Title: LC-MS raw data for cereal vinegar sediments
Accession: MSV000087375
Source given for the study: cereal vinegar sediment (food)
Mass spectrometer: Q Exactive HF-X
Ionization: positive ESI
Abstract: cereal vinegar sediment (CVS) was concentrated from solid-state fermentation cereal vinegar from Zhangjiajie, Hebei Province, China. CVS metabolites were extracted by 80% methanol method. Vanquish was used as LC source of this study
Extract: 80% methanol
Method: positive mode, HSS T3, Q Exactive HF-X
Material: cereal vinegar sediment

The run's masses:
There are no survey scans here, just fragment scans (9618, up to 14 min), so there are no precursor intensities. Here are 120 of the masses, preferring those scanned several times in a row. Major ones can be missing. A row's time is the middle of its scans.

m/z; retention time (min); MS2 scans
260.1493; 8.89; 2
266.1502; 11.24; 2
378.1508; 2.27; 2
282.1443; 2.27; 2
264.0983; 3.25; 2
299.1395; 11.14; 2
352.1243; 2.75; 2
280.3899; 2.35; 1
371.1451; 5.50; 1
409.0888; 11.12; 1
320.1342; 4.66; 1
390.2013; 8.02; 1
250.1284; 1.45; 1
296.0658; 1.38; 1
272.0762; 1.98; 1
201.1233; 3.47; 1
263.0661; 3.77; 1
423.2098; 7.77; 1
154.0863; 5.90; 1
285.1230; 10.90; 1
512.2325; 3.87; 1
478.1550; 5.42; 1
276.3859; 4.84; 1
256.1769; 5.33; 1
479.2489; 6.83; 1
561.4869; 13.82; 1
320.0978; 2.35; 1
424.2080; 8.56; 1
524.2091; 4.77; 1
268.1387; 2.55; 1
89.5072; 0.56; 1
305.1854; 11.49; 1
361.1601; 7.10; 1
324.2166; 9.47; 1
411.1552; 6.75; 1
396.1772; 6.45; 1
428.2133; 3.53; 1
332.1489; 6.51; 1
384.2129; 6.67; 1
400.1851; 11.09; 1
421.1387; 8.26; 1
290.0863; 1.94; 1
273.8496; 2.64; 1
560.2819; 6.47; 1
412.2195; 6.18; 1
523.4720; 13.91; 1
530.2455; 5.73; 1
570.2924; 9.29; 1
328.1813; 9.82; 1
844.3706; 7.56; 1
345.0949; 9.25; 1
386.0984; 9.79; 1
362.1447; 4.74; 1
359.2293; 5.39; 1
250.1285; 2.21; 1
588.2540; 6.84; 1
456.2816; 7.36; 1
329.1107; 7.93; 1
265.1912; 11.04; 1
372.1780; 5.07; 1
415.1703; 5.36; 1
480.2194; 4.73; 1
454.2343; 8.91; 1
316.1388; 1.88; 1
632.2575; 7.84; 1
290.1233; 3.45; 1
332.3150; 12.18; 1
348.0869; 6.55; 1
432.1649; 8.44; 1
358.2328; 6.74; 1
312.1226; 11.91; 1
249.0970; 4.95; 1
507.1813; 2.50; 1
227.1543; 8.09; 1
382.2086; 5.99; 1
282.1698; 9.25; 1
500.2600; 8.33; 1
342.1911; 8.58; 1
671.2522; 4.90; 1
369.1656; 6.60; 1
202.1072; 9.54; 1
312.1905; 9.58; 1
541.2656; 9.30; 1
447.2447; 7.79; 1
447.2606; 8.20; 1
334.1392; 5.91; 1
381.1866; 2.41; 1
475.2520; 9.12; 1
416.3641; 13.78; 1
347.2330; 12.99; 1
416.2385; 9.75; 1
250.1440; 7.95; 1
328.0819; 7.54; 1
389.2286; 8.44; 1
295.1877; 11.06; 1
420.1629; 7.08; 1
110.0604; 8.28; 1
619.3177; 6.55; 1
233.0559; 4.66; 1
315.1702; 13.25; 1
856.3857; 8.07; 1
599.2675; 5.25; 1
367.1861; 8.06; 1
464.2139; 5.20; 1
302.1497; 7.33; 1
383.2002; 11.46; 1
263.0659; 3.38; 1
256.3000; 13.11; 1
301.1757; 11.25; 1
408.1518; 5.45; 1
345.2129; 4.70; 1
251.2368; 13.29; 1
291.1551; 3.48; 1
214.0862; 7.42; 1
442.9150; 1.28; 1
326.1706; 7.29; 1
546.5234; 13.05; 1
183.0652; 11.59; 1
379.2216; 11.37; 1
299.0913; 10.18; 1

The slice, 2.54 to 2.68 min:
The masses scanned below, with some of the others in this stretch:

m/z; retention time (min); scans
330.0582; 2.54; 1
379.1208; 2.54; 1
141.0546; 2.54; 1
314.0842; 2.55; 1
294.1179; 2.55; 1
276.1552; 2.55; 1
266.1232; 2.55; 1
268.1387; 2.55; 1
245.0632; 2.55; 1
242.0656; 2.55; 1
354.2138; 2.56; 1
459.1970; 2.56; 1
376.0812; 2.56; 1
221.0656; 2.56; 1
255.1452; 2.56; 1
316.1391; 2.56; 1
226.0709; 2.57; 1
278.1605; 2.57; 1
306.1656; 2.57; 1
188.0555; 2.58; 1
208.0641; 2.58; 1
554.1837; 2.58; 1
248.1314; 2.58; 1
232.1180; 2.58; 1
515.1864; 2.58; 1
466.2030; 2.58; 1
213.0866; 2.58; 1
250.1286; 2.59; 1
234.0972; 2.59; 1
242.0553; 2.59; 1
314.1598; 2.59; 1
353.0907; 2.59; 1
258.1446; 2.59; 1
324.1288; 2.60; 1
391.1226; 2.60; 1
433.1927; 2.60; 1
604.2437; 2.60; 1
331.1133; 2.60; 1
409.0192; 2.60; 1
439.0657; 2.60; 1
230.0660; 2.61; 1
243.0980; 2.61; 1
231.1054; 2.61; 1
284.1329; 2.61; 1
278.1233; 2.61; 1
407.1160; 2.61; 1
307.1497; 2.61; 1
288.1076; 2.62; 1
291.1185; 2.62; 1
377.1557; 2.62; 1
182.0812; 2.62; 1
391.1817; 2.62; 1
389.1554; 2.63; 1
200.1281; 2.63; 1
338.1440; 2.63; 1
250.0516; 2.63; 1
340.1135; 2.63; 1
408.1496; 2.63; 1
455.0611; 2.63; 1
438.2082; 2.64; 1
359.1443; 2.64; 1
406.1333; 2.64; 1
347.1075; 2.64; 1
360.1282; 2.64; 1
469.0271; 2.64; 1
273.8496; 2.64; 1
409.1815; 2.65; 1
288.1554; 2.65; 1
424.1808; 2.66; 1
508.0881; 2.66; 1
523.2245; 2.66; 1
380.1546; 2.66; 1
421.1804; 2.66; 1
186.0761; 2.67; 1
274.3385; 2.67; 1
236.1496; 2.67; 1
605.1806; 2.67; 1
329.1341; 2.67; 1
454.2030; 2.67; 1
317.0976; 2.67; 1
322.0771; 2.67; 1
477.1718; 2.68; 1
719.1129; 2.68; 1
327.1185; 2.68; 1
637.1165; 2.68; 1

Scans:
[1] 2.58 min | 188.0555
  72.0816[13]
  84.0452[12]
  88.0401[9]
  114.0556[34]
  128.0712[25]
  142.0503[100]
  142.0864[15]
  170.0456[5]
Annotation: C7H10NO5+; most likely C7H9NO5 as [M+H]+. No structure assigned. (p = 0.85).
Possible structures for C7H9NO5 [M+H]+ (probability): 1-(carboxymethyl)-5-oxopyrrolidine-2-carboxylic acid, O=C(O)CN1C(=O)CCC1C(=O)O: 0.51; O=C(O)C(=O)C1CNC(C(=O)O)C1 (in silico): 0.04; none of these: 0.45
Peak formulas, by exact mass: 72.0816 C4H10N+; 84.0452 C4H6NO+; 88.0401 C3H6NO2+; 114.0556 C5H8NO2+ loss of C2H2O3; 142.0503 C6H8NO3+ loss of CH2O2; 170.0456 C7H8NO4+ loss of H2O

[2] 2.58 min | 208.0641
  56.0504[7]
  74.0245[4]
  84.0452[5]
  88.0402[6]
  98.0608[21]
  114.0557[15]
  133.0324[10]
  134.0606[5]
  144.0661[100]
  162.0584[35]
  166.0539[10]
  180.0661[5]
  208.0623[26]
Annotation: C7H14NO4S+; most likely C7H13NO4S as [M+H]+. No structure assigned. (p = 0.98). Likely class: Carboxylic acids and derivatives.
Possible structures for C7H13NO4S [M+H]+ (probability): N-Acetylmethionine sulfoxide, CC(=O)NC(CCS(C)=O)C(=O)O: 0.23; none of these: 0.77
Peak formulas, by exact mass: 56.0504 C3H6N+; 74.0245 C2H4NO2+; 84.0452 C4H6NO+; 88.0402 C3H6NO2+; 98.0608 C5H8NO+; 114.0557 C5H8NO2+ loss of C2H6O2S; 133.0324 C5H9O2S+ loss of C2H5NO2; 144.0661 C6H10NO3+ loss of CH4OS; 162.0584 C6H12NO2S+ loss of CH2O2; 166.0539 C5H12NO3S+ loss of C2H2O; 208.0623 C7H14NO4S+ (precursor)

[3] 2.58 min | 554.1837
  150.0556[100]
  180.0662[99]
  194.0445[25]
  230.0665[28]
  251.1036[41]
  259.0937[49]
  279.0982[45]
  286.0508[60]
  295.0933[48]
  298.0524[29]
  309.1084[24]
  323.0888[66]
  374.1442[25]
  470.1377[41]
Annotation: Unknown.

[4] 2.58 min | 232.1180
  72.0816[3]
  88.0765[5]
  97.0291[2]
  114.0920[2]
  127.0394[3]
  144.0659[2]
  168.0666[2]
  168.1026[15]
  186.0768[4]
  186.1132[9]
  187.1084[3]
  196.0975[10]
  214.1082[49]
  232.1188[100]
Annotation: The ion is C10H18NO5+. (p = 1.00).
Peak formulas, by exact mass: 72.0816 C4H10N+; 88.0765 C4H10NO+; 97.0291 C5H5O2+; 114.0920 C6H12NO+; 127.0394 C6H7O3+; 144.0659 C6H10NO3+ loss of C4H8O2; 168.0666 C8H10NO3+; 168.1026 C9H14NO2+ loss of CH2O2 + H2O; 186.0768 C8H12NO4+ loss of C2H6O; 186.1132 C9H16NO3+ loss of CH2O2; 196.0975 C10H14NO3+ loss of 2 H2O; 214.1082 C10H16NO4+ loss of H2O; 232.1188 C10H18NO5+ (precursor)

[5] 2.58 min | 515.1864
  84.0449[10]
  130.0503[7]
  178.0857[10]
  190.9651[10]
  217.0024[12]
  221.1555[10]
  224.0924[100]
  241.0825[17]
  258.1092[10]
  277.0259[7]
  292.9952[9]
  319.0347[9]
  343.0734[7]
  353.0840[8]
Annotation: Low-mass fragments fit 130.0503 C5H8NO3+, 84.0449 C4H6NO+.

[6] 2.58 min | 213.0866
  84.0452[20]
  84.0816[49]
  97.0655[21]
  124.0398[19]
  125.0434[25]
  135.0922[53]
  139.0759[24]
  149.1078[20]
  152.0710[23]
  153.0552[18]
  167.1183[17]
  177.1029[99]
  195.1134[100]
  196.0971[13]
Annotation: Ion formula probably C9H13N2O4+. Another ion of the same compound would help confirm this.

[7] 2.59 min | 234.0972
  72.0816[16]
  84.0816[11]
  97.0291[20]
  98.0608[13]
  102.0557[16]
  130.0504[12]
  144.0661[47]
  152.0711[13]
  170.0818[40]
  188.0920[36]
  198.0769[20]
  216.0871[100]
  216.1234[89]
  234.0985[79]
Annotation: The ion is C9H16NO6+. (p = 1.00).
Peak formulas, by exact mass: 72.0816 C4H10N+; 84.0816 C5H10N+; 97.0291 C5H5O2+; 98.0608 C5H8NO+; 102.0557 C4H8NO2+; 130.0504 C5H8NO3+; 144.0661 C6H10NO3+ loss of C3H6O3; 152.0711 C8H10NO2+; 170.0818 C8H12NO3+ loss of CH2O2 + H2O; 188.0920 C8H14NO4+ loss of CH2O2; 198.0769 C9H12NO4+ loss of 2 H2O; 216.0871 C9H14NO5+ loss of H2O; 234.0985 C9H16NO6+ (precursor)

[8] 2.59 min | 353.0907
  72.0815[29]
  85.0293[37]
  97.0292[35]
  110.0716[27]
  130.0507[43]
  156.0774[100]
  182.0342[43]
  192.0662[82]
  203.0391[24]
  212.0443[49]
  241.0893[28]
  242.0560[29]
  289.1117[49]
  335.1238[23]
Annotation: Low-mass fragments fit 156.0774 C6H10N3O2+, 130.0507 C5H8NO3+, 110.0716 C5H8N3+, 97.0292 C5H5O2+, 85.0293 C4H5O2+, 72.0815 C4H10N+. Commonly read as 110.0716 (histidine immonium), though other structures fit.

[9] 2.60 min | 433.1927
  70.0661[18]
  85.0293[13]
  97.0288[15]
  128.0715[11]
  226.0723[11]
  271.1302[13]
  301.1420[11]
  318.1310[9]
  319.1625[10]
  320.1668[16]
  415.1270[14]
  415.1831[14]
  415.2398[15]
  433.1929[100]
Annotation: Ion formula probably C17H29N4O9+. This spectrum alone may not be enough to confirm it. (p = 0.55).
Peak formulas, by exact mass: 70.0661 C4H8N+; 85.0293 C4H5O2+; 97.0288 C5H5O2+; 128.0715 C6H10NO2+; 226.0723 C10H12NO5+; 271.1302 C12H19N2O5+; 301.1420 C13H21N2O6+; 318.1310 C12H20N3O7+; 319.1625 C12H23N4O6+; 415.1831 C17H27N4O8+ loss of H2O; 433.1929 C17H29N4O9+ (precursor)

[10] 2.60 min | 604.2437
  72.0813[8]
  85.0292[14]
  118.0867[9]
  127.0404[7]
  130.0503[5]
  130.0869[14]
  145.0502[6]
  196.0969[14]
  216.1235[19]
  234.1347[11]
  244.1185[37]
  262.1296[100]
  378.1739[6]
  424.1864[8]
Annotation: C23H42NO17+; most likely C23H41NO17 as [M+H]+. No structure assigned. (p = 0.96).
Peak formulas, by exact mass: 72.0813 C4H10N+; 85.0292 C4H5O2+; 118.0867 C5H12NO2+; 127.0404 C6H7O3+; 130.0503 C5H8NO3+; 130.0869 C6H12NO2+; 145.0502 C6H9O4+; 196.0969 C10H14NO3+; 216.1235 C10H18NO4+; 234.1347 C10H20NO5+; 244.1185 C11H18NO5+; 262.1296 C11H20NO6+

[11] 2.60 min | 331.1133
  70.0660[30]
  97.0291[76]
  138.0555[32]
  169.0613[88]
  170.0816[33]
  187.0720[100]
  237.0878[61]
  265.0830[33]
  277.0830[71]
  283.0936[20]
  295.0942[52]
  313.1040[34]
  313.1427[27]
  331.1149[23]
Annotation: C13H19N2O8+ fits the precursor's mass; [M+H]+ of C13H18N2O8. Structure not assigned.
Peak formulas, by exact mass: 70.0660 C4H8N+; 97.0291 C5H5O2+; 138.0555 C7H8NO2+; 169.0613 C7H9N2O3+; 170.0816 C8H12NO3+; 187.0720 C7H11N2O4+; 237.0878 C11H13N2O4+ loss of C2H6O4; 265.0830 C12H13N2O5+; 277.0830 C13H13N2O5+ loss of 3 H2O; 283.0936 C12H15N2O6+ loss of CH4O2; 295.0942 C13H15N2O6+ loss of 2 H2O; 313.1040 C13H17N2O7+ loss of H2O; 331.1149 C13H19N2O8+ (precursor)

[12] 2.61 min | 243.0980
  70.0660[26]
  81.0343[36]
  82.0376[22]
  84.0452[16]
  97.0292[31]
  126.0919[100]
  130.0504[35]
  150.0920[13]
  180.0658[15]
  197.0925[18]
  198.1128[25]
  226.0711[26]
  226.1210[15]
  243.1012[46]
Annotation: Ion formula probably C10H15N2O5+. (p = 0.72).
Peak formulas, by exact mass: 70.0660 C4H8N+; 81.0343 C5H5O+; 84.0452 C4H6NO+; 97.0292 C5H5O2+; 126.0919 C7H12NO+; 130.0504 C5H8NO3+; 150.0920 C9H12NO+ loss of CH3NO4; 180.0658 C9H10NO3+ loss of CH5NO2; 197.0925 C9H13N2O3+ loss of CH2O2; 243.1012 C10H15N2O5+ (precursor)

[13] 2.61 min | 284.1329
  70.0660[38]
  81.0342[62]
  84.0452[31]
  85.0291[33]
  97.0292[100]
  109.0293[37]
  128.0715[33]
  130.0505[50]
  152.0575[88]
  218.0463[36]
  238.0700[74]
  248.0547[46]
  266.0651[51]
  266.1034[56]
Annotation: Low-mass fragments fit 130.0505 C5H8NO3+, 128.0715 C6H10NO2+, 109.0293 C6H5O2+, 97.0292 C5H5O2+, 85.0291 C4H5O2+, 84.0452 C4H6NO+, 81.0342 C5H5O+, 70.0660 C4H8N+. Commonly read as 84.0452 (glutamate or glutamine fragment), 70.0660 (proline immonium), though other structures fit.

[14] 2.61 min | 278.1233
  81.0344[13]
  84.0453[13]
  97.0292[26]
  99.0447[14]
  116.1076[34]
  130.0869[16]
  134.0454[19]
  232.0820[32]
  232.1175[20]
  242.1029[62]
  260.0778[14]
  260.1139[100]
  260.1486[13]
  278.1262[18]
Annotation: C11H20NO7+; most likely C11H19NO7 as [M+H]+. No structure assigned. A better scan would help confirm this. (p = 0.76).
Peak formulas, by exact mass: 81.0344 C5H5O+; 84.0453 C4H6NO+; 97.0292 C5H5O2+; 99.0447 C5H7O2+; 116.1076 C6H14NO+; 130.0869 C6H12NO2+; 134.0454 C4H8NO4+; 232.0820 C9H14NO6+ loss of C2H6O; 242.1029 C11H16NO5+ loss of 2 H2O; 260.1139 C11H18NO6+ loss of H2O; 278.1262 C11H20NO7+ (precursor)

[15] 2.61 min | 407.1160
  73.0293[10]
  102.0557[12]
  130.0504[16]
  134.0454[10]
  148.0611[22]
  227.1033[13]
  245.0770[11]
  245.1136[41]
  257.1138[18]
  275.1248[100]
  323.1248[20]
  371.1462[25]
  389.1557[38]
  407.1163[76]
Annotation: Low-mass fragments fit 148.0611 C5H10NO4+, 130.0504 C5H8NO3+, 102.0557 C4H8NO2+, 73.0293 C3H5O2+.

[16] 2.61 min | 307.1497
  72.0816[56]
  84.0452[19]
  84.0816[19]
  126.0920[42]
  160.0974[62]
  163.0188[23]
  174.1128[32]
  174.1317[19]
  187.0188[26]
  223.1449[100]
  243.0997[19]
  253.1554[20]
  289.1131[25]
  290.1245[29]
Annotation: Ion formula probably C12H23N2O7+. (p = 0.72).
Peak formulas, by exact mass: 72.0816 C4H10N+; 84.0452 C4H6NO+; 84.0816 C5H10N+; 126.0920 C7H12NO+; 160.0974 C7H14NO3+; 174.1128 C8H16NO3+; 290.1245 C12H20NO7+ loss of NH3

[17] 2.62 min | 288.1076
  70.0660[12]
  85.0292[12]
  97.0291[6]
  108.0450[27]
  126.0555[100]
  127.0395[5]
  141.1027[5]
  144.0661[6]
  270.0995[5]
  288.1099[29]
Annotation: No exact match. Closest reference: 2-methyl-3-[(2S,3R,4S,5S,6R)-3,4,5-trihydroxy-6-(hydroxymethyl)oxan-2-yl]oxypyran-4-one, Cc1occc(=O)c1OC1OC(CO)C(O)C(O)C1O ([M+H]+ 289.0918), shifted by -0.9840 (+HN -O). Likely C12H17NO7, observed as [M+H]+. The link is tentative.
Peak formulas, by exact mass: 85.0292 C4H5O2+; 97.0291 C5H5O2+; 108.0450 C6H6NO+; 126.0555 C6H8NO2+; 127.0395 C6H7O3+; 144.0661 C6H10NO3+; 288.1099 C12H18NO7+ (precursor)

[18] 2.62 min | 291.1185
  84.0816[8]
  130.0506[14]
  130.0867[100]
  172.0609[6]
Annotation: The ion is C11H19N2O7+. (p = 1.00).
Peak formulas, by exact mass: 84.0816 C5H10N+; 130.0506 C5H8NO3+; 130.0867 C6H12NO2+; 172.0609 C7H10NO4+

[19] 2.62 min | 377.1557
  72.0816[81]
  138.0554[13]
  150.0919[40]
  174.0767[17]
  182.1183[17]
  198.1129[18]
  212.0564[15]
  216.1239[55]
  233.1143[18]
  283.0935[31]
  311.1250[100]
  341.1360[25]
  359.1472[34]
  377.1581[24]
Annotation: C15H25N2O9+; most likely C15H24N2O9 as [M+H]+. No structure assigned. (p = 0.71).
Peak formulas, by exact mass: 72.0816 C4H10N+; 138.0554 C7H8NO2+; 150.0919 C9H12NO+; 174.0767 C7H12NO4+; 182.1183 C10H16NO2+; 198.1129 C10H16NO3+; 212.0564 C9H10NO5+; 216.1239 C10H18NO4+; 233.1143 C9H17N2O5+; 283.0935 C12H15N2O6+; 311.1250 C14H19N2O6+; 341.1360 C15H21N2O7+ loss of 2 H2O; 359.1472 C15H23N2O8+ loss of H2O; 377.1581 C15H25N2O9+ (precursor)

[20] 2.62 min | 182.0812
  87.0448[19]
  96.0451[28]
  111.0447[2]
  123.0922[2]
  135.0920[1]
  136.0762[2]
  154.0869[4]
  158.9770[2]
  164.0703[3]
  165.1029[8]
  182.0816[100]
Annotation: The ion is C9H12NO3+. (p = 0.99).
Peak formulas, by exact mass: 87.0448 C4H7O2+ loss of C5H5NO; 96.0451 C5H6NO+ loss of C4H6O2; 111.0447 C6H7O2+ loss of C3H5NO; 136.0762 C8H10NO+ loss of CH2O2; 154.0869 C8H12NO2+ loss of CO; 182.0816 C9H12NO3+ (precursor)

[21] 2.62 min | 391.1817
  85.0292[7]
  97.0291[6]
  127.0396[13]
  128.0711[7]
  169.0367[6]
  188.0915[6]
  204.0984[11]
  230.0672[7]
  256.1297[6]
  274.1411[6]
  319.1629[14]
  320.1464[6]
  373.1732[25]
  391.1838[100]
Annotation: Ion formula probably C15H27N4O8+. Another ion of the same compound would help confirm this. (p = 0.82).
Peak formulas, by exact mass: 85.0292 C4H5O2+; 97.0291 C5H5O2+; 127.0396 C6H7O3+; 128.0711 C6H10NO2+; 169.0367 C5H5N4O3+; 204.0984 C7H14N3O4+; 230.0672 C9H12NO6+; 256.1297 C11H18N3O4+; 274.1411 C11H20N3O5+; 319.1629 C12H23N4O6+ loss of C3H4O2; 320.1464 C12H22N3O7+ loss of C3H5NO; 373.1732 C15H25N4O7+ loss of H2O; 391.1838 C15H27N4O8+ (precursor)

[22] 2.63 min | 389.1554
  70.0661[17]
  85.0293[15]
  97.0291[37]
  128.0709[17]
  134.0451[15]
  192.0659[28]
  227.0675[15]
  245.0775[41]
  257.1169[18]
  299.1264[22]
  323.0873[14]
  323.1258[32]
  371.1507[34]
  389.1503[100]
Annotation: Low-mass fragments fit 128.0709 C6H10NO2+, 97.0291 C5H5O2+, 85.0293 C4H5O2+.

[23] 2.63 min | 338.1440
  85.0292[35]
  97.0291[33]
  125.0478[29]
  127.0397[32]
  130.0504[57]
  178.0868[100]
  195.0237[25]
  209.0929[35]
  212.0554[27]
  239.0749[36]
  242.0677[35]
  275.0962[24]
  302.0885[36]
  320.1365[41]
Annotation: Low-mass fragments fit 130.0504 C5H8NO3+, 127.0397 C6H7O3+, 97.0291 C5H5O2+, 85.0292 C4H5O2+.

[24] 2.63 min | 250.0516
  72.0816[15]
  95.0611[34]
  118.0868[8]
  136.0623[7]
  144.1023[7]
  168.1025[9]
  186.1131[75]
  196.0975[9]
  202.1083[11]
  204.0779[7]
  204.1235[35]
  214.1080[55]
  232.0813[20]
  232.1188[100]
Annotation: Low-mass fragments fit 136.0623 C5H6N5+, 118.0868 C5H12NO2+, 95.0611 C5H7N2+, 72.0816 C4H10N+.

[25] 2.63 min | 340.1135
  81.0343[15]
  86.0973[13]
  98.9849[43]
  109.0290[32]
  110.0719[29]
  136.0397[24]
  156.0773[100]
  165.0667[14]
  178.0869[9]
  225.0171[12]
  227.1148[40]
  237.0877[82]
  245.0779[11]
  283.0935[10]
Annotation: Low-mass fragments fit 156.0773 C6H10N3O2+, 110.0719 C5H8N3+, 109.0290 C6H5O2+, 86.0973 C5H12N+, 81.0343 C5H5O+. Commonly read as 110.0719 (histidine immonium), though other structures fit.

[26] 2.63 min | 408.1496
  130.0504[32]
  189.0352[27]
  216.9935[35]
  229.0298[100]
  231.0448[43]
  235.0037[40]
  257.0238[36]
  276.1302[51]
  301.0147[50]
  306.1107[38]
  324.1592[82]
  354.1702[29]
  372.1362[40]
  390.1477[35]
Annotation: Low-mass fragments fit 130.0504 C5H8NO3+.

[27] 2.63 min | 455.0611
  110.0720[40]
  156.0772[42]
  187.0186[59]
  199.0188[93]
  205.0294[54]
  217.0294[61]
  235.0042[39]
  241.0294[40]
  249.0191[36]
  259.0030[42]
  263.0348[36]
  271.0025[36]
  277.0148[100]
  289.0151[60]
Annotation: Low-mass fragments fit 156.0772 C6H10N3O2+, 110.0720 C5H8N3+. Commonly read as 110.0720 (histidine immonium), though other structures fit.

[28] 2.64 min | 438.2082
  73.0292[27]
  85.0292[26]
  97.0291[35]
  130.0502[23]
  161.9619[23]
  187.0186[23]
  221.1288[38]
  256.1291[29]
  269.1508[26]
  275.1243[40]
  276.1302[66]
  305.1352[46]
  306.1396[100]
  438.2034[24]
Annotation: Ion formula probably C17H32N3O10+. Another ion of the same compound would help confirm this. (p = 0.80).
Peak formulas, by exact mass: 73.0292 C3H5O2+; 85.0292 C4H5O2+; 97.0291 C5H5O2+; 130.0502 C5H8NO3+; 221.1288 C12H17N2O2+; 269.1508 C13H21N2O4+; 275.1243 C11H19N2O6+; 305.1352 C12H21N2O7+

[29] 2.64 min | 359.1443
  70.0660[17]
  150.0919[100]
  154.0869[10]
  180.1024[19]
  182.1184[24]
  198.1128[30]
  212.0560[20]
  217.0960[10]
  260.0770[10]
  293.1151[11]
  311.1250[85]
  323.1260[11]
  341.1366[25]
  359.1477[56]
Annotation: Comes out with scan 19, and the two masses fit one molecule, C15H24N2O9, as [M+H]+ there and [M+H-H2O]+ here. So this ion is probably C15H23N2O8+.
Peak formulas, by exact mass: 70.0660 C4H8N+; 150.0919 C9H12NO+; 154.0869 C8H12NO2+; 180.1024 C10H14NO2+; 182.1184 C10H16NO2+; 198.1128 C10H16NO3+; 212.0560 C9H10NO5+; 260.0770 C10H14NO7+ loss of C5H9NO; 293.1151 C14H17N2O5+; 311.1250 C14H19N2O6+ loss of CH4O2; 323.1260 C15H19N2O6+ loss of 2 H2O; 341.1366 C15H21N2O7+ loss of H2O; 359.1477 C15H23N2O8+ (precursor)

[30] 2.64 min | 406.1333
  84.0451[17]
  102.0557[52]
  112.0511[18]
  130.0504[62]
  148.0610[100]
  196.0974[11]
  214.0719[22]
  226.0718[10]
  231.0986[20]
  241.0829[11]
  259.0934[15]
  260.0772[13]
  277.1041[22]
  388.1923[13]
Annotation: Neutral losses: C6H10O4 to 260.0772. Low-mass fragments fit 130.0504 C5H8NO3+, 112.0511 C4H6N3O+, 102.0557 C4H8NO2+, 84.0451 C4H6NO+. Commonly read as 84.0451 (glutamate or glutamine fragment), though other structures fit.

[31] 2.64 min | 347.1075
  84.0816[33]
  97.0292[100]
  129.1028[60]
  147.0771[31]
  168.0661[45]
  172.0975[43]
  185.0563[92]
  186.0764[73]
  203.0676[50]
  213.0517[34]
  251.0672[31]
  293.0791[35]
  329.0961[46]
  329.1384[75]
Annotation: Neutral losses: C6H10O5 to 185.0563. Low-mass fragments fit 172.0975 C8H14NO3+, 168.0661 C8H10NO3+, 147.0771 C5H11N2O3+, 129.1028 C6H13N2O+, 97.0292 C5H5O2+, 84.0816 C5H10N+. Commonly read as 84.0816 (lysine or pipecolate immonium), though other structures fit.

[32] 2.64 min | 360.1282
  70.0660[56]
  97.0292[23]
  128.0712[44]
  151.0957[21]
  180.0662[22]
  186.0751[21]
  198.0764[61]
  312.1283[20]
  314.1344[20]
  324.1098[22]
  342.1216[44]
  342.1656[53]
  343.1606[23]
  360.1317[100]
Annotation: Ion formula probably C15H22NO9+. Another ion of the same compound would help confirm this. (p = 0.84).
Peak formulas, by exact mass: 70.0660 C4H8N+; 97.0292 C5H5O2+; 128.0712 C6H10NO2+; 180.0662 C9H10NO3+; 198.0764 C9H12NO4+; 324.1098 C15H18NO7+ loss of 2 H2O; 360.1317 C15H22NO9+ (precursor)

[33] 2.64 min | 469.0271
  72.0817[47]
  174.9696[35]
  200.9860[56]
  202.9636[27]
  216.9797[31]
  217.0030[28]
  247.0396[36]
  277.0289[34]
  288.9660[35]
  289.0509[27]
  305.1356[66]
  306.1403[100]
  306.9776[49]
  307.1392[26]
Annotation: Neutral losses: C6H12O6 to 288.9660. Low-mass fragments fit 72.0817 C4H10N+.

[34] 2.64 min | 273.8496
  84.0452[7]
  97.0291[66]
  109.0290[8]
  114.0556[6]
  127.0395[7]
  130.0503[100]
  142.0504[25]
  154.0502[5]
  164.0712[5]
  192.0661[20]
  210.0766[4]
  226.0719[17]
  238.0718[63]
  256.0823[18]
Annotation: Unknown.

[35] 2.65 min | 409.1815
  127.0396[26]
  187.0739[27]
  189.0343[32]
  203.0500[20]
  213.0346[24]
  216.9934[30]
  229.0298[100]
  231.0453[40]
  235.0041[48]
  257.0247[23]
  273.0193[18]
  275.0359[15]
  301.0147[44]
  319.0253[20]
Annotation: Low-mass fragments fit 127.0396 C6H7O3+.

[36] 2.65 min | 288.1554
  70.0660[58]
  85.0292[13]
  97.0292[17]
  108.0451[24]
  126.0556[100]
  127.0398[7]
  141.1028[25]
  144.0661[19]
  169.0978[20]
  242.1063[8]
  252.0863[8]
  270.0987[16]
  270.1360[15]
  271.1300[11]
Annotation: C12H22N3O5+; most likely C12H21N3O5 as [M+H]+. No structure assigned. (p = 0.86).
Peak formulas, by exact mass: 70.0660 C4H8N+; 85.0292 C4H5O2+; 97.0292 C5H5O2+; 108.0451 C6H6NO+; 126.0556 C6H8NO2+; 127.0398 C6H7O3+; 141.1028 C7H13N2O+; 144.0661 C6H10NO3+; 169.0978 C8H13N2O2+; 271.1300 C12H19N2O5+ loss of NH3

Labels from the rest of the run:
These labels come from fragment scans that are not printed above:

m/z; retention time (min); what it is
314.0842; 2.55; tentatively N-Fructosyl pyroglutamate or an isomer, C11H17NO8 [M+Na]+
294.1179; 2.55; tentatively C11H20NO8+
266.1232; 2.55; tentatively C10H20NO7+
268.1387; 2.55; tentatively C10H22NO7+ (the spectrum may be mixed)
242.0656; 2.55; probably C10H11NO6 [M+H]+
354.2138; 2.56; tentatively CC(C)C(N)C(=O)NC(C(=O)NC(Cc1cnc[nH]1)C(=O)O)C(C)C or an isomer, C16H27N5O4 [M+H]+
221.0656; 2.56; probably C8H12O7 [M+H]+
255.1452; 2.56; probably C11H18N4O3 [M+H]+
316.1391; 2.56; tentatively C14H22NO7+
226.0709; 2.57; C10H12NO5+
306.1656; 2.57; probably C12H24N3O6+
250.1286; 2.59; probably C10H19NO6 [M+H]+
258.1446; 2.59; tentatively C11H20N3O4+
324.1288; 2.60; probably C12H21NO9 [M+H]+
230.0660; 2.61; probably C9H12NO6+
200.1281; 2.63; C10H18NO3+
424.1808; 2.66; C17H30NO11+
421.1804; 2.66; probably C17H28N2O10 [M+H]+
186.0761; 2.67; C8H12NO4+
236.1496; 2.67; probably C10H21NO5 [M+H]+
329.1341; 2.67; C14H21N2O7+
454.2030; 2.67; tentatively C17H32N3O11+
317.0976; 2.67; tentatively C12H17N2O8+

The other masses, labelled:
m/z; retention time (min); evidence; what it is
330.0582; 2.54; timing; probably [M+K]+ of the molecule that gives 314.0842 (tentatively N-Fructosyl pyroglutamate or an isomer)
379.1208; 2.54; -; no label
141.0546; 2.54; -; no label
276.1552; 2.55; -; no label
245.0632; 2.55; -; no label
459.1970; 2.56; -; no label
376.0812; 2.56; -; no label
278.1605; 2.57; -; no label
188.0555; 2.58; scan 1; probably C7H9NO5 [M+H]+
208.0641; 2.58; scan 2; probably C7H13NO4S [M+H]+
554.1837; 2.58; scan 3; no label
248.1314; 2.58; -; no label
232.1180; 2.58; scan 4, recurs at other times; C10H18NO5+ (perhaps background, or a peak's tail)
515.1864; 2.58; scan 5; no label
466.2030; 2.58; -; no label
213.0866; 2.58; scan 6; tentatively C9H13N2O4+
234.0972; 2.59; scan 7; C9H16NO6+
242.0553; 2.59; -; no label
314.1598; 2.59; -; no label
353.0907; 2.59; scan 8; no label
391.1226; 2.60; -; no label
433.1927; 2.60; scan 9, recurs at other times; tentatively C17H29N4O9+ (perhaps background, or a peak's tail)
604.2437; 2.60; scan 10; probably C23H41NO17 [M+H]+
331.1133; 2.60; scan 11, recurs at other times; probably C13H18N2O8 [M+H]+ (perhaps background, or a peak's tail)
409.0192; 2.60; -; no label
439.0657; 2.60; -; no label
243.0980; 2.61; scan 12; tentatively C10H15N2O5+
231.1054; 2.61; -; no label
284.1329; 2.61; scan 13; no label
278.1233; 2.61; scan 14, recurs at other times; probably C11H19NO7 [M+H]+ (perhaps background, or a peak's tail)
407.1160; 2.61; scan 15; no label
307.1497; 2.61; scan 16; tentatively C12H23N2O7+
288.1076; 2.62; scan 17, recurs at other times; probably C12H17NO7 [M+H]+ (perhaps background, or a peak's tail)
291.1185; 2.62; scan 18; C11H19N2O7+
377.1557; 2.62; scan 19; probably C15H24N2O9 [M+H]+
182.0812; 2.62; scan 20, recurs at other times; C9H12NO3+ (perhaps background, or a peak's tail)
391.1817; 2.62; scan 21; tentatively C15H27N4O8+
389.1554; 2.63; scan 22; no label
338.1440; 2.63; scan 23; no label
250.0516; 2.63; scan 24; no label
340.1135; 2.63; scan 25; no label
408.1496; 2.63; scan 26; no label
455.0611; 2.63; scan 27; no label
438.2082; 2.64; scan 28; tentatively C17H32N3O10+
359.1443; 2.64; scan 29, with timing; probably [M+H-H2O]+ of the molecule that gives 377.1557 (C15H24N2O9)
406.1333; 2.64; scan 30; no label
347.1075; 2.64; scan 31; no label
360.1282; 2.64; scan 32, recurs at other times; tentatively C15H22NO9+ (perhaps background, or a peak's tail)
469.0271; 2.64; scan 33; no label
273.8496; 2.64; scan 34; no label
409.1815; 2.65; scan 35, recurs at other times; no label (perhaps background, or a peak's tail)
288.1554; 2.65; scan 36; probably C12H21N3O5 [M+H]+
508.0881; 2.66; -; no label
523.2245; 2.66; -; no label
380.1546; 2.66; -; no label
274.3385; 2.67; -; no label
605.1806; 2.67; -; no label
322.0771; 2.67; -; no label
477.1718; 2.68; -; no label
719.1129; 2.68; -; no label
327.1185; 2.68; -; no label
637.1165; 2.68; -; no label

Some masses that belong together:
- At 2.55 min, 2 masses probably come from one molecule, tentatively N-Fructosyl pyroglutamate or an isomer (C11H17NO8): 314.0842 [M+Na]+ and 330.0582 [M+K]+.
- At 2.62 min, 2 masses probably come from one molecule, C15H24N2O9: 377.1557 [M+H]+ and 359.1443 [M+H-H2O]+.